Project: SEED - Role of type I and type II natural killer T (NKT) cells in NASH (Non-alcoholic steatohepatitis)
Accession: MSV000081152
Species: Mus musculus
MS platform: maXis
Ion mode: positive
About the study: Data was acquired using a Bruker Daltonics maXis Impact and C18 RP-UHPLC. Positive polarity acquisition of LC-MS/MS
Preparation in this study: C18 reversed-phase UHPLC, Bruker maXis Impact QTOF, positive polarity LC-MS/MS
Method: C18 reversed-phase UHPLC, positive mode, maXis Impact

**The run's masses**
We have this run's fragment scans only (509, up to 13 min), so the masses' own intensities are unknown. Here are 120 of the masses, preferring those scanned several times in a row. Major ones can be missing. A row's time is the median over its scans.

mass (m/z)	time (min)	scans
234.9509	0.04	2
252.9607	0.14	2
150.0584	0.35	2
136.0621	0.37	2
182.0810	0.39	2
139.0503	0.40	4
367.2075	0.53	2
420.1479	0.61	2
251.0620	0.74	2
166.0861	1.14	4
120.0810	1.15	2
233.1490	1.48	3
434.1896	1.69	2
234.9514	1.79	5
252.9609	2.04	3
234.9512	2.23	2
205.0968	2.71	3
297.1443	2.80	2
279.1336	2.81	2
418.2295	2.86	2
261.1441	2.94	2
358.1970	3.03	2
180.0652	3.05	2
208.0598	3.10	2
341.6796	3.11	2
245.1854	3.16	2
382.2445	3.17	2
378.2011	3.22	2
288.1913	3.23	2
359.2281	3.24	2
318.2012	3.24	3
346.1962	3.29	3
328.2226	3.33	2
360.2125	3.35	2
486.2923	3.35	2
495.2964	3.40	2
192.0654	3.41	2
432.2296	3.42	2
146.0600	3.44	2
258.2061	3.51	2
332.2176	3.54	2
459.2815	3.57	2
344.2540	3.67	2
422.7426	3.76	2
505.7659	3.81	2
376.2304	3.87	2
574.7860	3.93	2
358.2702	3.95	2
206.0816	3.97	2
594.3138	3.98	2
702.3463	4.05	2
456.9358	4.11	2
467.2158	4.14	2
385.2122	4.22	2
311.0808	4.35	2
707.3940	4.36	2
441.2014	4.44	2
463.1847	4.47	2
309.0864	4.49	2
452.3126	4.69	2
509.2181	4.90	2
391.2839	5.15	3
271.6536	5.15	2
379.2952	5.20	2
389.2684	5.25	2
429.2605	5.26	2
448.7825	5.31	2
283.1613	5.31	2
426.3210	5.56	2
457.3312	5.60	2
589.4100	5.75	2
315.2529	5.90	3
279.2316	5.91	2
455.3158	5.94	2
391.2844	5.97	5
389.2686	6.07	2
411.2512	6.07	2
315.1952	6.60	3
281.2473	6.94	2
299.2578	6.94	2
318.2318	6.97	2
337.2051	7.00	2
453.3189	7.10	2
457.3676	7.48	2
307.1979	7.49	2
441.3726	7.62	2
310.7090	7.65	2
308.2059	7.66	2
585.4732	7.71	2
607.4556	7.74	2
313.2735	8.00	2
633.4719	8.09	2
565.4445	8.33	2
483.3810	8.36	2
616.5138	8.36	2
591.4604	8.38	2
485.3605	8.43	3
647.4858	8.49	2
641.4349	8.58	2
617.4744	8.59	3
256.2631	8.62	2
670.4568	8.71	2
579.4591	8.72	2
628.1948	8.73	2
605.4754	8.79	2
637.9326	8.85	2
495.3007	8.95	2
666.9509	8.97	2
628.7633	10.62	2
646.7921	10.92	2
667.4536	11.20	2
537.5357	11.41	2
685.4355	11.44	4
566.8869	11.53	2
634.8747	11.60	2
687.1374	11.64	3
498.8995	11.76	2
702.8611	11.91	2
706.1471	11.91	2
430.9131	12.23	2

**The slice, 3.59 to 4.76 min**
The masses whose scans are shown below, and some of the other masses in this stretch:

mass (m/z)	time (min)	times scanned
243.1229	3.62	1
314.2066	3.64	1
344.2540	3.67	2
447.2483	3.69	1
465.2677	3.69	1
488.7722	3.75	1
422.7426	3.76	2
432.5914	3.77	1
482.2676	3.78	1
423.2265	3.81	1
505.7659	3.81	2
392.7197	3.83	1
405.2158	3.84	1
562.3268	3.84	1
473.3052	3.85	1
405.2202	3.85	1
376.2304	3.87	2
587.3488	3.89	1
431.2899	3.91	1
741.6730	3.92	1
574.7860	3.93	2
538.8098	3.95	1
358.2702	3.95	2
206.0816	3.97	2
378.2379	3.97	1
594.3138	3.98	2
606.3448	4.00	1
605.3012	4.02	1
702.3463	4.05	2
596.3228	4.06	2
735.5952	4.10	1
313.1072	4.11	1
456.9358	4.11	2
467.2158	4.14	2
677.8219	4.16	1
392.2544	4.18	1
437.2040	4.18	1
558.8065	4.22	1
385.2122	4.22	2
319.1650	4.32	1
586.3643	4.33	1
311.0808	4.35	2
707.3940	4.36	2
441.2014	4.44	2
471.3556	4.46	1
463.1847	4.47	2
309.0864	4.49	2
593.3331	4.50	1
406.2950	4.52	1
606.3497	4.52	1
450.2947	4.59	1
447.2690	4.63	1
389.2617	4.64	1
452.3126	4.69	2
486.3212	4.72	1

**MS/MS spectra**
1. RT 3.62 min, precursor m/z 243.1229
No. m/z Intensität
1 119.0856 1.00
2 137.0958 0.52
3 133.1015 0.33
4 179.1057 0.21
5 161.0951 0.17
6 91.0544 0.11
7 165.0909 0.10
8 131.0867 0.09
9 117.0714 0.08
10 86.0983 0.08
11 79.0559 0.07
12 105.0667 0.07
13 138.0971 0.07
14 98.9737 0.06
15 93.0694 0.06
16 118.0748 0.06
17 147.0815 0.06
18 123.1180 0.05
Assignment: Tentative composition C12H19O5+. A better scan would help confirm this. Confidence 0.57.
Fragment ions:
91.0544 C7H7+
93.0694 C7H9+
119.0856 C9H11+
133.1015 C10H13+
137.0958 C9H13O+
147.0815 C10H11O+
165.0909 C10H13O2+ (C2H6O3 lost)

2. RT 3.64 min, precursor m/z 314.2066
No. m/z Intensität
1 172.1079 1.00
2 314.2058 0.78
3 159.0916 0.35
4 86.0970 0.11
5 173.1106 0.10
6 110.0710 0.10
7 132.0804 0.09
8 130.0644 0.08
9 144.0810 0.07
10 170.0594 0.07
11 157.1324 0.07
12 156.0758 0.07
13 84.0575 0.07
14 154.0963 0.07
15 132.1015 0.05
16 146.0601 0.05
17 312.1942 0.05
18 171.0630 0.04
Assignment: Tentative composition C15H28N3O4+. Another ion of the same compound would help confirm this. Confidence 0.66.
Fragment ions:
86.0970 C5H12N+
110.0710 C5H8N3+
130.0644 C9H8N+
132.0804 C9H10N+
132.1015 C6H14NO2+
144.0810 C10H10N+
146.0601 C9H8NO+
156.0758 C6H10N3O2+
159.0916 C10H11N2+
170.0594 C11H8NO+
172.1079 C7H14N3O2+
314.2058 C15H28N3O4+ (precursor)

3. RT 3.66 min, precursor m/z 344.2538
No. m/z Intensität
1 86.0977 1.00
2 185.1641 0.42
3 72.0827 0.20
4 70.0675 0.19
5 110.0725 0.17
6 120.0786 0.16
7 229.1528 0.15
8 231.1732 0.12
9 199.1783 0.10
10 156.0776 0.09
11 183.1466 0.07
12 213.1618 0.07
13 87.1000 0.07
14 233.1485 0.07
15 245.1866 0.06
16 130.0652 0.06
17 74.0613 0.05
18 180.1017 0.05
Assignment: Tentative composition C17H34N3O4+. A better scan would help confirm this.

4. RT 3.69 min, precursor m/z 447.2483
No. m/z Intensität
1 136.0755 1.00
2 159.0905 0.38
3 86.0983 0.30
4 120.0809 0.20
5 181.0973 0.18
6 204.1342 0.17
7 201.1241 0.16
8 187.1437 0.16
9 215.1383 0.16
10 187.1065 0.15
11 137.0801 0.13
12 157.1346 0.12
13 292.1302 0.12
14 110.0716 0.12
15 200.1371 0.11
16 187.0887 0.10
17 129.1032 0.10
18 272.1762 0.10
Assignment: Small ions: 136.0755 C8H10NO+, 120.0809 C8H10N+, 110.0716 C5H8N3+. No confident formula. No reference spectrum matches.

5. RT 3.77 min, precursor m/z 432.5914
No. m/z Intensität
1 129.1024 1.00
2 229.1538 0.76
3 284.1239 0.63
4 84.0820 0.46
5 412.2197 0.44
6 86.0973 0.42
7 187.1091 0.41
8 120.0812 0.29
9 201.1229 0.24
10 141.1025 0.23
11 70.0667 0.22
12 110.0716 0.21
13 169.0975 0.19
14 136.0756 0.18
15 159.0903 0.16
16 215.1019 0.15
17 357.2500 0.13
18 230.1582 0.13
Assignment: Small ions: 169.0975 C8H13N2O2+, 141.1025 C7H13N2O+, 136.0756 C8H10NO+, 129.1024 C6H13N2O+, 120.0812 C8H10N+, 110.0716 C5H8N3+. No confident formula. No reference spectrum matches.

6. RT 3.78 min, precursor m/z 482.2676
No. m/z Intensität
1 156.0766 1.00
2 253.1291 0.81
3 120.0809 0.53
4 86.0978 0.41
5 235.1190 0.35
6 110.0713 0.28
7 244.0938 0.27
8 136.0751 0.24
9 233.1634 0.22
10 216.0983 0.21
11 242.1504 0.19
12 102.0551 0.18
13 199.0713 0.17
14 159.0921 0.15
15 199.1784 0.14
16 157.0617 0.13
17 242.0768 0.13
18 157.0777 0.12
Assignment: Small ions: 159.0921 C10H11N2+, 156.0766 C6H10N3O2+, 120.0809 C8H10N+, 110.0713 C5H8N3+, 102.0551 C4H8NO2+. No confident formula. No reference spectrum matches.

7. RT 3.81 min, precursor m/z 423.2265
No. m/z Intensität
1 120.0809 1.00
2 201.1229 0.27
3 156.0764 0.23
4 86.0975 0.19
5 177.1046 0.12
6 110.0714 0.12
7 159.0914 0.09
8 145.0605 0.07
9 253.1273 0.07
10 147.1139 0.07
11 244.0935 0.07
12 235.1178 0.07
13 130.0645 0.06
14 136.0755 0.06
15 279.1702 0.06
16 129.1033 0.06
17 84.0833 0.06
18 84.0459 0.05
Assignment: Small ions: 159.0914 C10H11N2+, 156.0764 C6H10N3O2+, 145.0605 C5H9N2O3+, 136.0755 C8H10NO+, 130.0645 C9H8N+, 120.0809 C8H10N+, 110.0714 C5H8N3+. No confident formula. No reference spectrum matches.

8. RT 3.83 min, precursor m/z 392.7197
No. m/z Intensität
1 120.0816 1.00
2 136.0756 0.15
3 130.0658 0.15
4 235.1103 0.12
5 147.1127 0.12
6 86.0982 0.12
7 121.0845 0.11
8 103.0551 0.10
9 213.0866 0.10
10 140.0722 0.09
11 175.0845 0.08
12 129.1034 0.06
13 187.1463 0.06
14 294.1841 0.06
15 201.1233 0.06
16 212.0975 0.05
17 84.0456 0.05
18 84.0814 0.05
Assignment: Small ions: 147.1127 C6H15N2O2+, 136.0756 C8H10NO+, 130.0658 C9H8N+. No confident formula. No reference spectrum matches.

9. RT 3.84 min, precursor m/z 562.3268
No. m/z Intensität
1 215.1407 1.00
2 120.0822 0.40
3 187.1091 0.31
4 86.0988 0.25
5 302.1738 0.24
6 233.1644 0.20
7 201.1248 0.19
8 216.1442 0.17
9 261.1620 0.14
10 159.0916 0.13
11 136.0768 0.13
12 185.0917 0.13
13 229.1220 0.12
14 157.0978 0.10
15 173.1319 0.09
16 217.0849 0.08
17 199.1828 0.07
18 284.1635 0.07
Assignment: Small ions: 173.1319 C13H17+, 159.0916 C10H11N2+, 157.0978 C7H13N2O2+. No confident formula. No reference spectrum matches.

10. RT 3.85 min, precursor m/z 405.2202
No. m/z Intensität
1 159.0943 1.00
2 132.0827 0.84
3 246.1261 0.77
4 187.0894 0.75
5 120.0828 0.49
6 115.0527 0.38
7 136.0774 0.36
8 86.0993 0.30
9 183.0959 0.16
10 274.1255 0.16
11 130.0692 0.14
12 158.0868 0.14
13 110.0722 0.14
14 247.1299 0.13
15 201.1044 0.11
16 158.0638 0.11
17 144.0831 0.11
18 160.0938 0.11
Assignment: No confident formula. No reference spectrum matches.

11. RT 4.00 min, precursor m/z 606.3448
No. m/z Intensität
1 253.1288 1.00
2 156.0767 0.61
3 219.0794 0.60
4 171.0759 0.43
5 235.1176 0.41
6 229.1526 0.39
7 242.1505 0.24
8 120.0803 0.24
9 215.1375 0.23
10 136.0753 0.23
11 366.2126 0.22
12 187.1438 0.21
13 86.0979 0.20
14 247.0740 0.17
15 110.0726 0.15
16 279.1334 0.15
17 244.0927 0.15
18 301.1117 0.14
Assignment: Small ions: 171.0759 C7H11N2O3+, 156.0767 C6H10N3O2+, 120.0803 C8H10N+. No confident formula. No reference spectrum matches.

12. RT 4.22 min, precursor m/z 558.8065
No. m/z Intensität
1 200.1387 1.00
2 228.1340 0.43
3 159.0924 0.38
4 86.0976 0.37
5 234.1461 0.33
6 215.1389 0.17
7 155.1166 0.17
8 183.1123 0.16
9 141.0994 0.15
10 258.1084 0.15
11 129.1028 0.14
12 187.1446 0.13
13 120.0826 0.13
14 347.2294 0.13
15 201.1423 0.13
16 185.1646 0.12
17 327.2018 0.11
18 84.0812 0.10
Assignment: Small ions: 129.1028 C6H13N2O+, 84.0812 C5H10N+. No confident formula. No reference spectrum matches.

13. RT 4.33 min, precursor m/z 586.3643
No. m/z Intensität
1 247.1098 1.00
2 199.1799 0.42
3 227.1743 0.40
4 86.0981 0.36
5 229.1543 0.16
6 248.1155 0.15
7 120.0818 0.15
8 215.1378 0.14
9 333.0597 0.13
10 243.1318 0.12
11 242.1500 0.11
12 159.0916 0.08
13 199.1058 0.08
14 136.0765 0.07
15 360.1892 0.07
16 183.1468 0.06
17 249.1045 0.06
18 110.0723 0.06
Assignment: Small ions: 159.0916 C10H11N2+. No confident formula. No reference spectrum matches.

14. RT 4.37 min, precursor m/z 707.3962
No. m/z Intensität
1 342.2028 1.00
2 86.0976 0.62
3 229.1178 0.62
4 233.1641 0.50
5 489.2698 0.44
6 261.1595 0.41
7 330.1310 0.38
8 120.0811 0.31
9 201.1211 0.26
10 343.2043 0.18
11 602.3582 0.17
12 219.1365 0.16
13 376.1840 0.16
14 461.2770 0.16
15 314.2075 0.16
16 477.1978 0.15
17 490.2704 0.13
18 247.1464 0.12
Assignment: C34H55N6O10+; most likely C34H54N6O10 as [M+H]+. No structure assigned. Confidence 0.87.
Fragment ions:
120.0811 C8H10N+
219.1365 C12H17N3O+•
229.1178 C10H17N2O4+
233.1641 C14H21N2O+
261.1595 C15H21N2O2+
314.2075 C15H28N3O4+
342.2028 C16H28N3O5+
461.2770 C24H37N4O5+
477.1978 C22H29N4O8+

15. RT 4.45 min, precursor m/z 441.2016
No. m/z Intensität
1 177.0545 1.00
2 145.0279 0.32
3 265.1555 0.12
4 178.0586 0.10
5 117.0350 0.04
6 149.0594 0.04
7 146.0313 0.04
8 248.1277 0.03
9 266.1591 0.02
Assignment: C24H28N2O6, seen as [M+H]+. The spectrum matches Diferuloyl putrescine, COc1cc(C=CC(=O)NCCCCNC(=O)C=Cc2ccc(O)c(OC)c2)ccc1O (MSI level 2).
Fragment ions:
145.0279 C9H5O2+
149.0594 C9H9O2+ (*C=Cc1ccc(O)c(OC)c1)
177.0545 C10H9O3+ feruloyl acylium
248.1277 C14H18NO3+ (*CCCCNC(=O)C=Cc1ccc(O)c(OC)c1)
265.1555 C14H21N2O3+ (*NCCCCNC(=O)C=Cc1ccc(O)c(OC)c1)

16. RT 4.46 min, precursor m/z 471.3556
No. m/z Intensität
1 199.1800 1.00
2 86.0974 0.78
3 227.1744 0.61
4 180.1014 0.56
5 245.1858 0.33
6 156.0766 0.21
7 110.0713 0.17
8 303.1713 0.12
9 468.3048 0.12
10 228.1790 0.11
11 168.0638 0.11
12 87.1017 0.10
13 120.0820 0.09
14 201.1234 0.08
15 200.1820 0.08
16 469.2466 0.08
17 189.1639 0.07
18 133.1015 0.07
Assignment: C24H47N4O5+; most likely C24H46N4O5 as [M+H]+. No structure assigned. Confidence 0.81.
Fragment ions:
86.0974 C5H12N+
110.0713 C5H8N3+
133.1015 C10H13+
156.0766 C6H10N3O2+
168.0638 C6H8N4O2+•
180.1014 C10H14NO2+
189.1639 C14H21+
199.1800 C11H23N2O+
201.1234 C9H17N2O3+
245.1858 C12H25N2O3+

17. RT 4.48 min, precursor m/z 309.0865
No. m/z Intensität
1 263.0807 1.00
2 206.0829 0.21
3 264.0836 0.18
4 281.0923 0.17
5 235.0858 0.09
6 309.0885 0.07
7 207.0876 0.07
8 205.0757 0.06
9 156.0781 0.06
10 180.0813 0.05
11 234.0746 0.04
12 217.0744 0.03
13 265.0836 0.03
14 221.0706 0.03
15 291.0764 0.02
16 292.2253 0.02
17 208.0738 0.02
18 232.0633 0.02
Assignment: [M+H]+ of C17H12N2O4, probably Flazin, O=C(O)c1cc2c([nH]c3ccccc32)c(-c2ccc(CO)o2)n1. Confidence 0.81.
Fragment ions:
180.0813 C13H10N+
205.0757 C14H9N2+
235.0858 C15H11N2O+ (C2H2O3 lost)
263.0807 C16H11N2O2+ (CH2O2 lost)
281.0923 C16H13N2O3+ (CO lost)
309.0885 C17H13N2O4+ (precursor)
Possible structures for C17H12N2O4 [M+H]+ (probability):
Flazin, O=C(O)c1cc2c([nH]c3ccccc32)c(-c2ccc(CO)o2)n1 0.81
not listed 0.19

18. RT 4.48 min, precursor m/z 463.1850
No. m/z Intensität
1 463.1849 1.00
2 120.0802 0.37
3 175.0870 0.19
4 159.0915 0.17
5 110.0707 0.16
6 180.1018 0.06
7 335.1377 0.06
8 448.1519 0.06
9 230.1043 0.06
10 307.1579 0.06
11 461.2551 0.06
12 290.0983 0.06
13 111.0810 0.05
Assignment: Comes out with scan 15, and together they fit one molecule, C24H28N2O6, as [M+H]+ there and [M+Na]+ here. [M+Na]+ of C24H28N2O6, probably Diferuloyl putrescine, COc1cc(C=CC(=O)NCCCCNC(=O)C=Cc2ccc(O)c(OC)c2)ccc1O. Another ion of the same compound would help confirm this. Confidence 0.72.
Fragment ions:
111.0810 C7H11O+
120.0802 C8H10N+
159.0915 C10H11N2+
175.0870 C10H11N2O+
180.1018 C10H14NO2+
230.1043 C13H14N2O2+•
307.1579 C20H21NO2+•
335.1377 C18H20N2NaO3+
463.1849 C24H28N2NaO6+ (precursor)

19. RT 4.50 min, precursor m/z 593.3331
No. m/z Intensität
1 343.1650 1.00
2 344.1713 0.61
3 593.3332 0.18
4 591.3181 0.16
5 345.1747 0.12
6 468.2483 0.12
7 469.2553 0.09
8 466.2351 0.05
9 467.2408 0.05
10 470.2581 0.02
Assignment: C33H45N4O6+; most likely C33H44N4O6 as [M+H]+. No structure assigned. Confidence 0.88.
Fragment ions:
343.1650 C19H23N2O4+
468.2483 C26H34N3O5+
593.3332 C33H45N4O6+ (precursor)
Possible structures for C33H44N4O6 [M+H]+ (probability):
CCC1=C(C)C(=O)NC1CC1=NC(=Cc2[nH]c(CC3NC(=O)C(CC)C3C)c(C)c2CCC(=O)O)C(CCC(=O)O)=C1C (in silico) 0.12
CCC=C(C)C(Cc1[nH]c(C=C2N=C(CC3NC(=O)C(C)=C3CC)C(C)=C2CCC(=O)O)c(CCC(=O)O)c1C)NC=O 0.04
not listed 0.84

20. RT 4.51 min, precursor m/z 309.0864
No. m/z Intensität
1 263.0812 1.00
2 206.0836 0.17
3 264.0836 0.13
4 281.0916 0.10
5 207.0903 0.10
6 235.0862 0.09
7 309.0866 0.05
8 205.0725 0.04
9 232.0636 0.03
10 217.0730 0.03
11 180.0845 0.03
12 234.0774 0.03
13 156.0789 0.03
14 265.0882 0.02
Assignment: [M+H]+ of C17H12N2O4, probably Flazin, O=C(O)c1cc2c([nH]c3ccccc32)c(-c2ccc(CO)o2)n1. Confidence 0.81.
Fragment ions:
206.0836 C14H10N2+•
235.0862 C15H11N2O+ (C2H2O3 lost)
263.0812 C16H11N2O2+ (CH2O2 lost)
281.0916 C16H13N2O3+ (CO lost)
309.0866 C17H13N2O4+ (precursor)
Possible structures for C17H12N2O4 [M+H]+ (probability):
Flazin, O=C(O)c1cc2c([nH]c3ccccc32)c(-c2ccc(CO)o2)n1 0.81
not listed 0.19

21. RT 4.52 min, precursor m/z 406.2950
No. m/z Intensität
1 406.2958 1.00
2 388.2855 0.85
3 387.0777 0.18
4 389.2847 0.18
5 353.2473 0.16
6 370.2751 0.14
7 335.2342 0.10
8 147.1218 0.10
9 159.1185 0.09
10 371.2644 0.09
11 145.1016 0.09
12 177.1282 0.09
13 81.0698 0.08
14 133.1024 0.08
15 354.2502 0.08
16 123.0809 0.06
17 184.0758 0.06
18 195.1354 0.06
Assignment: The ion is C24H40NO4+. A better scan would help confirm this. Confidence 0.93.
Fragment ions:
81.0698 C6H9+
123.0809 C8H11O+
145.1016 C11H13+
177.1282 C12H17O+
184.0758 C12H10NO+
353.2473 C24H33O2+ (2 H2O + NH3 lost)
370.2751 C24H36NO2+ (2 H2O lost)
388.2855 C24H38NO3+ (H2O lost)
406.2958 C24H40NO4+ (precursor)
Possible structures for C24H39NO4 [M+H]+ (probability):
CC(CCC(=O)O)C1CCC2C3C(O)CC4CC(N)CCC4(C)C3CC(=O)C12C 0.08
CC(CCC(N)=O)C1CCC2C3C(O)CC4CC(O)C=CC4(C)C3CC(O)C12C 0.04
not listed 0.88

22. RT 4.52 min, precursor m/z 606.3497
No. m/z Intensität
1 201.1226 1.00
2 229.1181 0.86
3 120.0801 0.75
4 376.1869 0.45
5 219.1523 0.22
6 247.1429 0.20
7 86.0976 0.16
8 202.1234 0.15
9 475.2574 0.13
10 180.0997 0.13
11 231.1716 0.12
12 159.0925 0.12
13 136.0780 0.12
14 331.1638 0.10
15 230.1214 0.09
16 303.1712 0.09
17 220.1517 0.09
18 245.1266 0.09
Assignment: C30H48N5O8+; most likely C30H47N5O8 as [M+H]+. No structure assigned. Confidence 0.88.
Fragment ions:
120.0801 C8H10N+
159.0925 C10H11N2+
201.1226 C9H17N2O3+
229.1181 C10H17N2O4+
247.1429 C12H17N5O+•
303.1712 C17H23N2O3+
376.1869 C19H26N3O5+

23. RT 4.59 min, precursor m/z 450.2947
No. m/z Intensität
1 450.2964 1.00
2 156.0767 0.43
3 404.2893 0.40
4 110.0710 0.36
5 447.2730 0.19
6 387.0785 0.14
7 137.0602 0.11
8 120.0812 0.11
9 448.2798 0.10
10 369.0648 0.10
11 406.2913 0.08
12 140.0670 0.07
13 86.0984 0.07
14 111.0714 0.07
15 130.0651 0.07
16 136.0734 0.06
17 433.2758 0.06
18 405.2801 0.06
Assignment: C24H40N3O5+; most likely C24H39N3O5 as [M+H]+. No structure assigned. Confidence 0.76.
Fragment ions:
110.0710 C5H8N3+
120.0812 C8H10N+
130.0651 C9H8N+
137.0602 C8H9O2+
156.0767 C6H10N3O2+
404.2893 C23H38N3O3+ (CH2O2 lost)
450.2964 C24H40N3O5+ (precursor)

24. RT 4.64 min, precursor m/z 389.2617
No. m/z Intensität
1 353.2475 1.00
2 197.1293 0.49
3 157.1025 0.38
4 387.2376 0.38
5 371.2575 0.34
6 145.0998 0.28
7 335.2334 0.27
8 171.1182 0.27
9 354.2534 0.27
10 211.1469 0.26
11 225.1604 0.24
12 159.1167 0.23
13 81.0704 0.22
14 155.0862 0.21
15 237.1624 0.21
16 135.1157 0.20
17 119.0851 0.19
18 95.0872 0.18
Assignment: Small ions: 159.1167 C12H15+, 155.0862 C12H11+, 119.0851 C9H11+, 81.0704 C6H9+. No confident formula. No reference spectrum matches.

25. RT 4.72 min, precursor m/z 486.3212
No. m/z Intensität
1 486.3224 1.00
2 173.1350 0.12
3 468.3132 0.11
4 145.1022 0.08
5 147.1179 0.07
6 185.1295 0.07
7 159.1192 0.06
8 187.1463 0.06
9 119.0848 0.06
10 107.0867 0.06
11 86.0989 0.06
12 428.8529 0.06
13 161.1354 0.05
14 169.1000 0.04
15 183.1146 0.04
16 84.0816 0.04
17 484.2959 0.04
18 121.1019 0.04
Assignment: Tentative composition C29H44NO5+.

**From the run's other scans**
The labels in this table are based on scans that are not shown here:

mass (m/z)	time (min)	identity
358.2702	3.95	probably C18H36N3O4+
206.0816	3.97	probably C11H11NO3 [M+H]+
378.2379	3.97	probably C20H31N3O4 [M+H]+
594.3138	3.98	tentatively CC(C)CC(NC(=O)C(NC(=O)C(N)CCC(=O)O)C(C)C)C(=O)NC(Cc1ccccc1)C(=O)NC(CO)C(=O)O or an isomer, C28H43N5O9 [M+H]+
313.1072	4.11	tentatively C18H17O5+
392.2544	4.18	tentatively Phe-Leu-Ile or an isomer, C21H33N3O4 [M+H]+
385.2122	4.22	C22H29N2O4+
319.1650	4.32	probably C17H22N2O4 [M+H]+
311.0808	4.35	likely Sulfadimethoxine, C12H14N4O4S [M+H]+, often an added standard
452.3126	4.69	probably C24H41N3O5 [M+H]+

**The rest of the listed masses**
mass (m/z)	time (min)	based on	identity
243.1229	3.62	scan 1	tentatively C12H19O5+
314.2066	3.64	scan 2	tentatively C15H28N3O4+
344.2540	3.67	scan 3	tentatively C17H34N3O4+
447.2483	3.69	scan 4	no label
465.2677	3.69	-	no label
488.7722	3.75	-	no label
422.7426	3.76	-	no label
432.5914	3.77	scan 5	no label
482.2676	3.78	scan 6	no label
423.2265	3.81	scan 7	no label
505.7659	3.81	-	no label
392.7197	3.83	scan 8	no label
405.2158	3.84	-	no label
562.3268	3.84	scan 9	no label
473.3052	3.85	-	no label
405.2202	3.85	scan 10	no label
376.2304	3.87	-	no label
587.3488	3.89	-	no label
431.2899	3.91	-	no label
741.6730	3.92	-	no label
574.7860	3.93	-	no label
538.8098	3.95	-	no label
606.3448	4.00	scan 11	no label
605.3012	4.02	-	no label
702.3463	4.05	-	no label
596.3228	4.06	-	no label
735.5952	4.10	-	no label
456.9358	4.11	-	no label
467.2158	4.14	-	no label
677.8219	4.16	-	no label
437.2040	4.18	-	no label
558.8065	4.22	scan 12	no label
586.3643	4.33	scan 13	no label
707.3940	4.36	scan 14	probably C34H54N6O10 [M+H]+
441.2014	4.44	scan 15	putatively Diferuloyl putrescine, C24H28N2O6 [M+H]+
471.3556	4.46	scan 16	probably C24H46N4O5 [M+H]+
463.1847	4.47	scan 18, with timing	probably [M+Na]+ of the molecule that gives 441.2014 (putatively Diferuloyl putrescine)
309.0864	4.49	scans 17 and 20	likely Flazin, C17H12N2O4 [M+H]+
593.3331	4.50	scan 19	probably C33H44N4O6 [M+H]+
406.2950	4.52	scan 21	probably C24H40NO4+
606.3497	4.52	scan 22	probably C30H47N5O8 [M+H]+
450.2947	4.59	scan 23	probably C24H39N3O5 [M+H]+
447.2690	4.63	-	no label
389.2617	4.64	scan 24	no label
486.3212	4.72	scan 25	tentatively C29H44NO5+

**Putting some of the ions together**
- At 4.44 min, 2 masses probably come from one molecule, putatively Diferuloyl putrescine (C24H28N2O6): 441.2014 [M+H]+ and 463.1847 [M+Na]+.